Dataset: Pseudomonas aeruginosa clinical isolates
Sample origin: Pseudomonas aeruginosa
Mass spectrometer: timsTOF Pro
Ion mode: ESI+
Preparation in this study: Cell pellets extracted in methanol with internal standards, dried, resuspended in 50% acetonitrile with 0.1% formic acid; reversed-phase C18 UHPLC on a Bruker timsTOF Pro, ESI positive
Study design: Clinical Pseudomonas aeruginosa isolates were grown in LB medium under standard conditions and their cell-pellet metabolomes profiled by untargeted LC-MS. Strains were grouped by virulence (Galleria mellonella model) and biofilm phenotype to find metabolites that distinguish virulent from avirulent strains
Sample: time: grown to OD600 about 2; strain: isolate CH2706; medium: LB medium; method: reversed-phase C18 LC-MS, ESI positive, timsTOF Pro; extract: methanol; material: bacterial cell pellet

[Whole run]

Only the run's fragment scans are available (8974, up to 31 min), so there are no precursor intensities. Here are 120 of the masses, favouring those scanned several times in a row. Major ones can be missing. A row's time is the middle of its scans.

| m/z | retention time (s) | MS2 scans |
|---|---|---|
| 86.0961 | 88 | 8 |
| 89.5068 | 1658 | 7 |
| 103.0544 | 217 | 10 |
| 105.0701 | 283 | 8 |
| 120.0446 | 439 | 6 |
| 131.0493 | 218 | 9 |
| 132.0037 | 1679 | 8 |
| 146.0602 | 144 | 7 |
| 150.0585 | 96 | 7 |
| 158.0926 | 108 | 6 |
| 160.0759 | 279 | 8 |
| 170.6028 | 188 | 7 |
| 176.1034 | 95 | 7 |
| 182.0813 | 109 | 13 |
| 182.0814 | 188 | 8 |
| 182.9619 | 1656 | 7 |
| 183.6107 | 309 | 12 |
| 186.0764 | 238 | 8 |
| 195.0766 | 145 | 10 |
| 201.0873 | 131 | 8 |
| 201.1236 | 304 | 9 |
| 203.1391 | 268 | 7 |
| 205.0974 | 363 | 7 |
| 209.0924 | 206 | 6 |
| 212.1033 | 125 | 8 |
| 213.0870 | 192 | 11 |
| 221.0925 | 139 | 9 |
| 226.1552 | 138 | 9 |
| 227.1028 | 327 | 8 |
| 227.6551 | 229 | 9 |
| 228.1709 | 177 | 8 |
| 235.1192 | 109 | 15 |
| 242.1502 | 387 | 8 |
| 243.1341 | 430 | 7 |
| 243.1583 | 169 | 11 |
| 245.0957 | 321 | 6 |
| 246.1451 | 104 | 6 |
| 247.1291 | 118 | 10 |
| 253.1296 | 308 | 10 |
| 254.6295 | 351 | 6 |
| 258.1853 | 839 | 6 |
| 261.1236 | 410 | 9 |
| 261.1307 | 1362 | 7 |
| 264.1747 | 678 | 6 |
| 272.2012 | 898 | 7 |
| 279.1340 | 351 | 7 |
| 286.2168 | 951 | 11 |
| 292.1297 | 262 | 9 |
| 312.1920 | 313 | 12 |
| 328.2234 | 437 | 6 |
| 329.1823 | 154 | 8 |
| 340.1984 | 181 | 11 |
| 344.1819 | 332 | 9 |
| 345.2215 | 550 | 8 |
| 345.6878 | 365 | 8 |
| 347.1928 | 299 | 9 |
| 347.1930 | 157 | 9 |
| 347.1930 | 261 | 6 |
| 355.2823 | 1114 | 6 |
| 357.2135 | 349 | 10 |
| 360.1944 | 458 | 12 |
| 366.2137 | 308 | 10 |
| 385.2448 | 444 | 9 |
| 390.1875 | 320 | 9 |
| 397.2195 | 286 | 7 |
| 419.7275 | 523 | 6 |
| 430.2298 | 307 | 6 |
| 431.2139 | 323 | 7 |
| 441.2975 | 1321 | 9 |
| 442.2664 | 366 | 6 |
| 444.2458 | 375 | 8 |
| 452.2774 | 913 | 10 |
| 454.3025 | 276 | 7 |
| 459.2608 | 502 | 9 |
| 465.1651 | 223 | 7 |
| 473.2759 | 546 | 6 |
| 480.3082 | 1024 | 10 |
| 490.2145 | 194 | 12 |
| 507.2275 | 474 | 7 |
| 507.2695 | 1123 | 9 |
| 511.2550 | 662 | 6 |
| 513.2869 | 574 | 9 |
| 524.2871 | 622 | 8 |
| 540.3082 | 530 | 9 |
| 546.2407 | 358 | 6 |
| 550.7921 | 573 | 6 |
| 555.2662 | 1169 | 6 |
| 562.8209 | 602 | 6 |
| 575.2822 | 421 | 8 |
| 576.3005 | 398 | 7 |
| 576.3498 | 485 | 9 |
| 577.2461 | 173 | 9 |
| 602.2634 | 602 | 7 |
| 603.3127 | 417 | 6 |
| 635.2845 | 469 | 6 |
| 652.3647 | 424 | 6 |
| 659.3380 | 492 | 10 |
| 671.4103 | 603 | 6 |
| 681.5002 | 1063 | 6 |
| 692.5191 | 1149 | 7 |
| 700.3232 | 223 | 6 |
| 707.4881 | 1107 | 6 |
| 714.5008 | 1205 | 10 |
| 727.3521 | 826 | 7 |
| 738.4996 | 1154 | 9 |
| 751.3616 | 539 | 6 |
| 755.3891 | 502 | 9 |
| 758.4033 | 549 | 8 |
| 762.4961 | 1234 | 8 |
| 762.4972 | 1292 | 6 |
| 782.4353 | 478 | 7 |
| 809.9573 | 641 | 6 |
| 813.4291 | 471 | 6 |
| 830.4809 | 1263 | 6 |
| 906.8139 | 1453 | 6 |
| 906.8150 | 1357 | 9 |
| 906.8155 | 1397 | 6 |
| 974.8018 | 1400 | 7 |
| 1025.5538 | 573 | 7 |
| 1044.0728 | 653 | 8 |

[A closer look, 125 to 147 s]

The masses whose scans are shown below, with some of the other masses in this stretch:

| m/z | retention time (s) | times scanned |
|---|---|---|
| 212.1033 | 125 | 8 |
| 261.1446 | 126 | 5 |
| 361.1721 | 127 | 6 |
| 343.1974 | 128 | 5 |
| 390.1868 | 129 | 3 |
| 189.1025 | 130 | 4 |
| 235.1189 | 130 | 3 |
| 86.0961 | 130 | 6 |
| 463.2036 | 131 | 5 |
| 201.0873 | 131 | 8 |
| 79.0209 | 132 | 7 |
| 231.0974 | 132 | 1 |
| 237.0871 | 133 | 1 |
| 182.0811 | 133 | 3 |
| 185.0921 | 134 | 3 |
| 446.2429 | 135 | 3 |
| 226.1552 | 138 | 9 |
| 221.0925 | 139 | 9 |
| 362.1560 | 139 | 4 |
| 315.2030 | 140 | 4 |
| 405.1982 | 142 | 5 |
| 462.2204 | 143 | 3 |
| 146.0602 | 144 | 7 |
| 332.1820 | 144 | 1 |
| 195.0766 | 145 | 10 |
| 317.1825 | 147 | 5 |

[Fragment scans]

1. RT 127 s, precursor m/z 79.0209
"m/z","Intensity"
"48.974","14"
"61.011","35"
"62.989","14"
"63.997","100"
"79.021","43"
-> Likely Dimethyl sulfoxide, C[S+](C)[O-] or a close isomer (C2H6OS, [M+H]+). Estimated probability 0.83.
Assigned peaks: 79.021 = C2H7OS+ precursor; 61.011 = C2H5S+ (loss of H2O); 48.974 = HOS+ (loss of C2H6)
Ranked candidates for C2H6OS [M+H]+: 0.45 Dimethyl sulfoxide, C[S+](C)[O-]; 0.55 not listed

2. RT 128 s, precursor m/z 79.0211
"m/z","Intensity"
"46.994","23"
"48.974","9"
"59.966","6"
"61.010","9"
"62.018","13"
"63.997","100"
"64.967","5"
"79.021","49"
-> Likely Dimethyl sulfoxide, C[S+](C)[O-] (C2H6OS, [M+H]+). Estimated probability 0.78.
Assigned peaks: 79.021 = C2H7OS+ precursor; 61.010 = C2H5S+ (loss of H2O); 48.974 = HOS+ (loss of C2H6)
Ranked candidates for C2H6OS [M+H]+: 0.78 Dimethyl sulfoxide, C[S+](C)[O-]; 0.22 not listed

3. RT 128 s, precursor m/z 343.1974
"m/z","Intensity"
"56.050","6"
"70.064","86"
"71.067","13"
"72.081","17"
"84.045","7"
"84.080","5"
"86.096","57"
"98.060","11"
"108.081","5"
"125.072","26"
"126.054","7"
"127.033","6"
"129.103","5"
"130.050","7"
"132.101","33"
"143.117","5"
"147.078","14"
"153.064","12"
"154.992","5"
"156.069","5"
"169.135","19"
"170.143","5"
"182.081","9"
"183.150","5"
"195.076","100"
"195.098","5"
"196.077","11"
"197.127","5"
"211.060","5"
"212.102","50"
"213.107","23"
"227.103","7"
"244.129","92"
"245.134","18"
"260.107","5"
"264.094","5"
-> [M+H]+ of C15H26N4O5; a weak lead is Val-Pro-Gln, CC(C)C(N)C(=O)N1CCCC1C(=O)NC(CCC(N)=O)C(=O)O or something close to it. Estimated probability 0.52.
Assigned peaks: 244.129 = C10H18N3O4+ (loss of C5H9NO); 227.103 = C10H15N2O4+; 212.102 = C9H14N3O3+; 211.060 = C10H11O5+; 195.098 = C6H15N2O5+; 195.076 = C9H11N2O3+; 183.150 = C10H19N2O+; 182.081 = C9H12NO3+; 132.101 = C6H14NO2+; 130.050 = C5H8NO3+; 129.103 = C6H13N2O+; 125.072 = C6H9N2O+; 108.081 = C7H10N+; 98.060 = C5H8NO+; 86.096 = C5H12N+; 84.045 = C4H6NO+; 72.081 = C4H10N+; 70.064 = C4H8N+; 56.050 = C3H6N+

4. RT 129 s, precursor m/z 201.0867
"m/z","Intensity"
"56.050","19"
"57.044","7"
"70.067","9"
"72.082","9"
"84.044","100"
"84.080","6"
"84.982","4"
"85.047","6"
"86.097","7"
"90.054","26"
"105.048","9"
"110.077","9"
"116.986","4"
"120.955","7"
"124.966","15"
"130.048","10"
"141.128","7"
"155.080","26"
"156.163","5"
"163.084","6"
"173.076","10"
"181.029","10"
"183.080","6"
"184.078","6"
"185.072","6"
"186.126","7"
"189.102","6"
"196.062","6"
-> C8H13N2O4+; most likely C8H12N2O4 as [M+H]+. No structure assigned. Estimated probability 0.84.
Assigned peaks: 90.054 = C3H8NO2+; 86.097 = C5H12N+; 84.044 = C4H6NO+; 57.044 = C2H5N2+; 56.050 = C3H6N+
Ranked candidates for C8H12N2O4 [M+H]+: 0.14 2-[[(2S)-5-oxopyrrolidine-2-carbonyl]amino]propanoic acid, CC(NC(=O)C1CCC(=O)N1)C(=O)O; 0.86 not listed

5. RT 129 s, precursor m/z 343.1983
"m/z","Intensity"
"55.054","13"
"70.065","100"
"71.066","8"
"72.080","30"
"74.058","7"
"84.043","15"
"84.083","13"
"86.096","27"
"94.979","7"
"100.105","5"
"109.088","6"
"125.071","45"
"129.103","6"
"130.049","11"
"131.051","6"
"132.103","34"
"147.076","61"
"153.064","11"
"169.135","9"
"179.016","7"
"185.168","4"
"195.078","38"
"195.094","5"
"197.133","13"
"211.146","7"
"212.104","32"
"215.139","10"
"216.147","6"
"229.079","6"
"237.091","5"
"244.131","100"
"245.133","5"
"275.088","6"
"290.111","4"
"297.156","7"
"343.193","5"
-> [M+H]+ of C15H26N4O5; a weak lead is Val-Pro-Gln, CC(C)C(N)C(=O)N1CCCC1C(=O)NC(CCC(N)=O)C(=O)O or something close to it. Estimated probability 0.52.
Assigned peaks: 297.156 = C13H21N4O4+ (loss of C2H6O); 215.139 = C10H19N2O3+; 212.104 = C9H14N3O3+; 147.076 = C5H11N2O3+; 132.103 = C6H14NO2+; 130.049 = C5H8NO3+; 129.103 = C6H13N2O+; 125.071 = C6H9N2O+; 86.096 = C5H12N+; 72.080 = C4H10N+; 70.065 = C4H8N+; 55.054 = C4H7+

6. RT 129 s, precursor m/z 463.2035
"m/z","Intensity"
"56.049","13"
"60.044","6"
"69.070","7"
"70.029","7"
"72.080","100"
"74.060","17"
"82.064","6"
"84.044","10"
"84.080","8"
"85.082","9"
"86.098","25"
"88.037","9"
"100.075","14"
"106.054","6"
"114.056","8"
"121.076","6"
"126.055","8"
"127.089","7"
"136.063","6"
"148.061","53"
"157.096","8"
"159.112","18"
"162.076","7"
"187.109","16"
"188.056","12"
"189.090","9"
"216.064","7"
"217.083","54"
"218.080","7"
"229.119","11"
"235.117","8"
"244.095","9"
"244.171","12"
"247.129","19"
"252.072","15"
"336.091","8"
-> C18H31N4O10+; most likely C18H30N4O10 as [M+H]+. No structure assigned. Estimated probability 0.72.
Assigned peaks: 252.072 = C8H14NO8+; 247.129 = C10H19N2O5+; 229.119 = C10H17N2O4+; 188.056 = C7H10NO5+; 162.076 = C6H12NO4+; 148.061 = C5H10NO4+; 126.055 = C6H8NO2+; 121.076 = C7H9N2+; 114.056 = C5H8NO2+; 100.075 = C5H10NO+; 84.080 = C5H10N+; 84.044 = C4H6NO+; 82.064 = C5H8N+; 74.060 = C3H8NO+; 72.080 = C4H10N+; 70.029 = C3H4NO+; 69.070 = C5H9+; 60.044 = C2H6NO+; 56.049 = C3H6N+

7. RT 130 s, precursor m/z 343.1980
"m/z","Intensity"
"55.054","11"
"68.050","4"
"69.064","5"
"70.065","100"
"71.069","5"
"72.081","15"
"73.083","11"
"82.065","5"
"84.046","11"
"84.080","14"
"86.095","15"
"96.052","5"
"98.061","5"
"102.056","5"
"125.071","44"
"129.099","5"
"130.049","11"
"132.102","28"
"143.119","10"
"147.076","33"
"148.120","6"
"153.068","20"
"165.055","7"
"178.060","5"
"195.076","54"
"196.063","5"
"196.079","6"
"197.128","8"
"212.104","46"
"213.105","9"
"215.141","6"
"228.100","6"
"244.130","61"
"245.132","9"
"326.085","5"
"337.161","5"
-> [M+H]+ of C15H26N4O5; a weak lead is Val-Pro-Gln, CC(C)C(N)C(=O)N1CCCC1C(=O)NC(CCC(N)=O)C(=O)O or something close to it. Estimated probability 0.52.
Assigned peaks: 244.130 = C10H18N3O4+ (loss of C5H9NO); 212.104 = C9H14N3O3+; 197.128 = C10H17N2O2+; 165.055 = C9H9O3+; 147.076 = C5H11N2O3+; 132.102 = C6H14NO2+; 125.071 = C6H9N2O+; 98.061 = C5H8NO+; 84.080 = C5H10N+; 82.065 = C5H8N+; 72.081 = C4H10N+; 70.065 = C4H8N+; 68.050 = C4H6N+; 55.054 = C4H7+

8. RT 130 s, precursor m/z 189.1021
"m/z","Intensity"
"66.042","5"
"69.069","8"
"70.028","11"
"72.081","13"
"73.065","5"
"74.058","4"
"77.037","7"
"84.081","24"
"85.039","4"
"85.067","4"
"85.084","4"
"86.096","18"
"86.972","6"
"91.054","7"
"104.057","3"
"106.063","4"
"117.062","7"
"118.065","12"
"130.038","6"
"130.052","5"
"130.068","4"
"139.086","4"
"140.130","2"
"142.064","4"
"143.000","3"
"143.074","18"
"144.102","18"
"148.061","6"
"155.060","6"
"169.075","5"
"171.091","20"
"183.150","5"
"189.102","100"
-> C11H13N2O+; most likely C11H12N2O as [M+H]+. No structure assigned.

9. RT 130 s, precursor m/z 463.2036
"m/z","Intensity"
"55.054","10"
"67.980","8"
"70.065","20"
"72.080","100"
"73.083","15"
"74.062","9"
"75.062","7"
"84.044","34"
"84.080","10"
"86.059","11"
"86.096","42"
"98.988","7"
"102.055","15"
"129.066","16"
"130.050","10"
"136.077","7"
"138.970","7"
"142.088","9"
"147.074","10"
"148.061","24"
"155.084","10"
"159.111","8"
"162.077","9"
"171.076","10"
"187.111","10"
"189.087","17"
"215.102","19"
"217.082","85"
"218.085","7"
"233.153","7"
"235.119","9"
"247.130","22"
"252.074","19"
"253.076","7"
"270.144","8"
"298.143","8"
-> Ion formula probably C18H31N4O10+. Estimated probability 0.58.
Assigned peaks: 252.074 = C11H12N2O5+•; 247.130 = C10H19N2O5+; 235.119 = C11H15N4O2+; 217.082 = C8H13N2O5+; 189.087 = C7H13N2O4+; 187.111 = C13H15O+; 171.076 = C7H11N2O3+; 148.061 = C5H10NO4+; 136.077 = C8H10NO+; 130.050 = C5H8NO3+; 129.066 = C5H9N2O2+; 102.055 = C4H8NO2+; 86.096 = C5H12N+; 86.059 = C4H8NO+; 84.080 = C5H10N+; 84.044 = C4H6NO+; 72.080 = C4H10N+; 70.065 = C4H8N+; 55.054 = C4H7+
Ranked candidates for C18H30N4O10 [M+H]+: 0.07 CC(C)C(NC(=O)C(CC(=O)O)NC(=O)C(CO)N(C)C(=O)C(N)CCC(=O)O)C(=O)O; 0.04 CC(C)C(NC(=O)C(CCC(=O)O)NC(=O)C(N)CO)C(=O)NC(CCC(=O)O)C(=O)O (in silico); 0.89 not listed

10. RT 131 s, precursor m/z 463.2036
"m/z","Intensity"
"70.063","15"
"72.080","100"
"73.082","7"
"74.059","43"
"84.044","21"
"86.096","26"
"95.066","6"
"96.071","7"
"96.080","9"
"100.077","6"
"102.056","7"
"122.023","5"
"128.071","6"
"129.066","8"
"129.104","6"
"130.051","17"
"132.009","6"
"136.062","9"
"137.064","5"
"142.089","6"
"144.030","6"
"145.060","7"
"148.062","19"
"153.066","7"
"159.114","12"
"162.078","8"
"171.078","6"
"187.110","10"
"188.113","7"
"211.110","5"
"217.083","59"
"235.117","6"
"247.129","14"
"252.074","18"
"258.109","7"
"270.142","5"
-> Ion formula probably C18H31N4O10+. Estimated probability 0.59.
Assigned peaks: 258.109 = C10H16N3O5+; 252.074 = C11H12N2O5+•; 247.129 = C10H19N2O5+; 217.083 = C8H13N2O5+; 153.066 = C7H9N2O2+; 145.060 = C5H9N2O3+; 130.051 = C5H8NO3+; 129.066 = C5H9N2O2+; 128.071 = C6H10NO2+; 122.023 = C6H4NO2+; 102.056 = C4H8NO2+; 100.077 = C5H10NO+; 86.096 = C5H12N+; 84.044 = C4H6NO+; 74.059 = C3H8NO+; 72.080 = C4H10N+
Ranked candidates for C18H30N4O10 [M+H]+: 0.07 CC(C)C(NC(=O)C(CC(=O)O)NC(=O)C(CO)N(C)C(=O)C(N)CCC(=O)O)C(=O)O; 0.04 CC(C)C(N)C(=O)NC(CC(=O)O)C(=O)NC(C(=O)NC(CCC(=O)O)C(=O)O)C(C)O (in silico); 0.89 not listed

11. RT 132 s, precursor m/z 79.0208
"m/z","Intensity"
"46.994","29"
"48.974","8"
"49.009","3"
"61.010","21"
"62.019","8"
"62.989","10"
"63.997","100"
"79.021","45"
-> Likely Dimethyl sulfoxide, C[S+](C)[O-] (C2H6OS, [M+H]+). Estimated probability 0.78.
Assigned peaks: 79.021 = C2H7OS+ precursor; 62.989 = CH3OS+ (loss of CH4); 61.010 = C2H5S+ (loss of H2O); 48.974 = HOS+ (loss of C2H6)
Ranked candidates for C2H6OS [M+H]+: 0.78 Dimethyl sulfoxide, C[S+](C)[O-]; 0.22 not listed

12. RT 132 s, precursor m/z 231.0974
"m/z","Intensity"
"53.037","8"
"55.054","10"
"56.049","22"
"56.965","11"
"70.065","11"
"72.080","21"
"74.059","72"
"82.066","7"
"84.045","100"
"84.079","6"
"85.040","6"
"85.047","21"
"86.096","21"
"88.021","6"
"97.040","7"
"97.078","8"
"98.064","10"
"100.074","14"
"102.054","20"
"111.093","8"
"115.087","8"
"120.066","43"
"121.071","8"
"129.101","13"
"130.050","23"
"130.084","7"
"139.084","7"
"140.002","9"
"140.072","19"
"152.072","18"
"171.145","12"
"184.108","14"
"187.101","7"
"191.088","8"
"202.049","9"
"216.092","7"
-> The ion is C9H15N2O5+. This scan alone may not settle the call.

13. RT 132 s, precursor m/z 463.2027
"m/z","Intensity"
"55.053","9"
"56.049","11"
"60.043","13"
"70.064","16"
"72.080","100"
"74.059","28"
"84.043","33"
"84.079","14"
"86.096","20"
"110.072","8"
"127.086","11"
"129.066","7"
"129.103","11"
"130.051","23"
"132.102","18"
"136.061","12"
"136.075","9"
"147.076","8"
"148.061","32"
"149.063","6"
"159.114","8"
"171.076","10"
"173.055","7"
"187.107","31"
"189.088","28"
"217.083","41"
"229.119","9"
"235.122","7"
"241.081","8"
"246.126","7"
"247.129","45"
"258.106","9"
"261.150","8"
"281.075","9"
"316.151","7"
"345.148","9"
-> C18H31N4O10+; most likely C18H30N4O10 as [M+H]+. No structure assigned. Estimated probability 0.89.
Assigned peaks: 316.151 = C13H22N3O6+; 247.129 = C10H19N2O5+; 235.122 = C16H15N2+; 229.119 = C10H17N2O4+; 217.083 = C8H13N2O5+; 189.088 = C7H13N2O4+; 187.107 = C8H15N2O3+; 173.055 = C6H9N2O4+; 171.076 = C7H11N2O3+; 148.061 = C5H10NO4+; 147.076 = C5H11N2O3+; 136.075 = C8H10NO+; 136.061 = C4H10NO4+; 132.102 = C6H14NO2+; 129.103 = C6H13N2O+; 129.066 = C5H9N2O2+; 127.086 = C6H11N2O+; 110.072 = C5H8N3+; 86.096 = C5H12N+; 72.080 = C4H10N+; 70.064 = C4H8N+; 56.049 = C3H6N+; 55.053 = C4H7+

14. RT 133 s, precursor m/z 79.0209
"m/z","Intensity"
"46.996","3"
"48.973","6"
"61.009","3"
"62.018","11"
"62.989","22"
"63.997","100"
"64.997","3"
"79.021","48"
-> Likely Dimethyl sulfoxide, C[S+](C)[O-] (C2H6OS, [M+H]+). Estimated probability 0.78.
Assigned peaks: 79.021 = C2H7OS+ precursor; 62.989 = CH3OS+ (loss of CH4); 48.973 = HOS+ (loss of C2H6)
Ranked candidates for C2H6OS [M+H]+: 0.78 Dimethyl sulfoxide, C[S+](C)[O-]; 0.22 not listed

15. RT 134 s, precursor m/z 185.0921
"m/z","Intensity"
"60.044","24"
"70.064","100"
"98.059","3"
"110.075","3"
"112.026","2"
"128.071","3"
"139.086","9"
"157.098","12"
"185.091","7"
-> C8H13N2O3+; most likely C8H12N2O3 as [M+H]+. No structure assigned. Estimated probability 0.87. Class: Carboxylic acids and derivatives. This scan alone may not settle the call.
Assigned peaks: 185.091 = C8H13N2O3+ precursor; 157.098 = C7H13N2O2+ (loss of CO); 139.086 = C7H11N2O+ (loss of CH2O2); 70.064 = C4H8N+; 60.044 = C2H6NO+
Ranked candidates for C8H12N2O3 [M+H]+: 0.31 O=C1NC(CO)C(=O)N2CCCC12; 0.07 O=C1C(CO)NC(=O)N2CCCC12; 0.62 not listed

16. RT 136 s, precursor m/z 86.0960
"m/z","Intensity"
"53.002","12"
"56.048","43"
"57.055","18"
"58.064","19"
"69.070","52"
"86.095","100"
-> Mass differences fit NH3 to 69.070, C2H4 to 58.064. Small ions: 69.070 C5H9+.

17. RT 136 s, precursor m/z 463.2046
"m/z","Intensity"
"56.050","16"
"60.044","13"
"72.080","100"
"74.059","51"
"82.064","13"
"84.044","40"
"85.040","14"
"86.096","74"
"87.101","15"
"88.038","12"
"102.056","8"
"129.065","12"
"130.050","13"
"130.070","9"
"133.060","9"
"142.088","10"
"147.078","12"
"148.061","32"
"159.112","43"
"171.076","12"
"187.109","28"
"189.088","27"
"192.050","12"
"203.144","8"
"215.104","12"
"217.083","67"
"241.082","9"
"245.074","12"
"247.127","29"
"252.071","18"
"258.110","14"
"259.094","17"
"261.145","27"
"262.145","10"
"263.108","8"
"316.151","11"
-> C18H31N4O10+; most likely C18H30N4O10 as [M+H]+. No structure assigned. Estimated probability 0.90. Class: Polypeptides.
Assigned peaks: 316.151 = C13H22N3O6+; 262.145 = C15H20NO3+; 261.145 = C11H21N2O5+; 258.110 = C12H18O6+•; 252.071 = C8H14NO8+; 241.082 = C10H13N2O5+; 217.083 = C8H13N2O5+; 215.104 = C9H15N2O4+; 203.144 = C14H19O+; 192.050 = C6H10NO6+; 189.088 = C7H13N2O4+; 187.109 = C8H15N2O3+; 171.076 = C7H11N2O3+; 148.061 = C5H10NO4+; 133.060 = C4H9N2O3+; 130.050 = C5H8NO3+; 86.096 = C5H12N+; 85.040 = C3H5N2O+; 84.044 = C4H6NO+; 74.059 = C3H8NO+; 60.044 = C2H6NO+; 56.050 = C3H6N+

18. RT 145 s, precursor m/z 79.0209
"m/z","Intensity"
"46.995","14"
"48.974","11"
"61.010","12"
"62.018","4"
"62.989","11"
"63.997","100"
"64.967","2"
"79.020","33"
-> Ion formula probably C2H7OS+. The call may need more than this one scan. Estimated probability 0.65.
Assigned peaks: 62.989 = CH3OS+ (loss of CH4); 61.010 = C2H5S+ (loss of H2O); 48.974 = HOS+ (loss of C2H6); 46.995 = CH3S+ (loss of CH4O)
Ranked candidates for C2H6OS [M+H]+: 0.56 Dimethyl sulfoxide, C[S+](C)[O-]; 0.44 not listed

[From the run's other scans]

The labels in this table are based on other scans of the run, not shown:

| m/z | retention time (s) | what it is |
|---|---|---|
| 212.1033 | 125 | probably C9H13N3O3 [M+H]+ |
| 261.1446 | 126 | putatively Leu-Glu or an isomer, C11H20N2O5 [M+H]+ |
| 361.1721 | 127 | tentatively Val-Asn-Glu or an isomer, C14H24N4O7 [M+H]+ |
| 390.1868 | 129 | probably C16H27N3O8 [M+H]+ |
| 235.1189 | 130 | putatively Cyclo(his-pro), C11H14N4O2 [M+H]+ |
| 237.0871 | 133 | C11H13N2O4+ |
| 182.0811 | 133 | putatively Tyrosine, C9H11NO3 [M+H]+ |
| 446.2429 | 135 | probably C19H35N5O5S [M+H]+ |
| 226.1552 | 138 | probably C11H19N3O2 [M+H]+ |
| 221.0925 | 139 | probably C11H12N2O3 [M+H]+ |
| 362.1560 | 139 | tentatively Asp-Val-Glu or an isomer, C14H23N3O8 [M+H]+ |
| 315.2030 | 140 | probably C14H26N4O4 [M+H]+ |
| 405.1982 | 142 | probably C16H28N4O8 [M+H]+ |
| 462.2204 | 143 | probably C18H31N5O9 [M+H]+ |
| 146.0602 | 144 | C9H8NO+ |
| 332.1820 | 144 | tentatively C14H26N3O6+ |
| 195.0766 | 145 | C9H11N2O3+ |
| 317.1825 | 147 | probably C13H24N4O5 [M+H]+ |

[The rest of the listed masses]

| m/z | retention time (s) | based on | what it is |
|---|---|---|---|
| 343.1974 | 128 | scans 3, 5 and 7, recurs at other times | tentatively Val-Pro-Gln or an isomer, C15H26N4O5 [M+H]+ (perhaps background, or a peak's tail) |
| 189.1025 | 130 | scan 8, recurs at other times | probably C11H12N2O [M+H]+ (perhaps background, or a peak's tail) |
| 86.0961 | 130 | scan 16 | unknown |
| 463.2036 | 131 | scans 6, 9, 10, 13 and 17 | probably C18H30N4O10 [M+H]+ |
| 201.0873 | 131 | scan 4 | probably C8H12N2O4 [M+H]+ |
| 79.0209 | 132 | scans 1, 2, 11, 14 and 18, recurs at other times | likely Dimethyl sulfoxide or an isomer, C2H6OS [M+H]+, usually a lab contaminant (perhaps background, or a peak's tail) |
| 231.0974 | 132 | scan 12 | probably C9H15N2O5+ |
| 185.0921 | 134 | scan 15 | probably C8H12N2O3 [M+H]+ |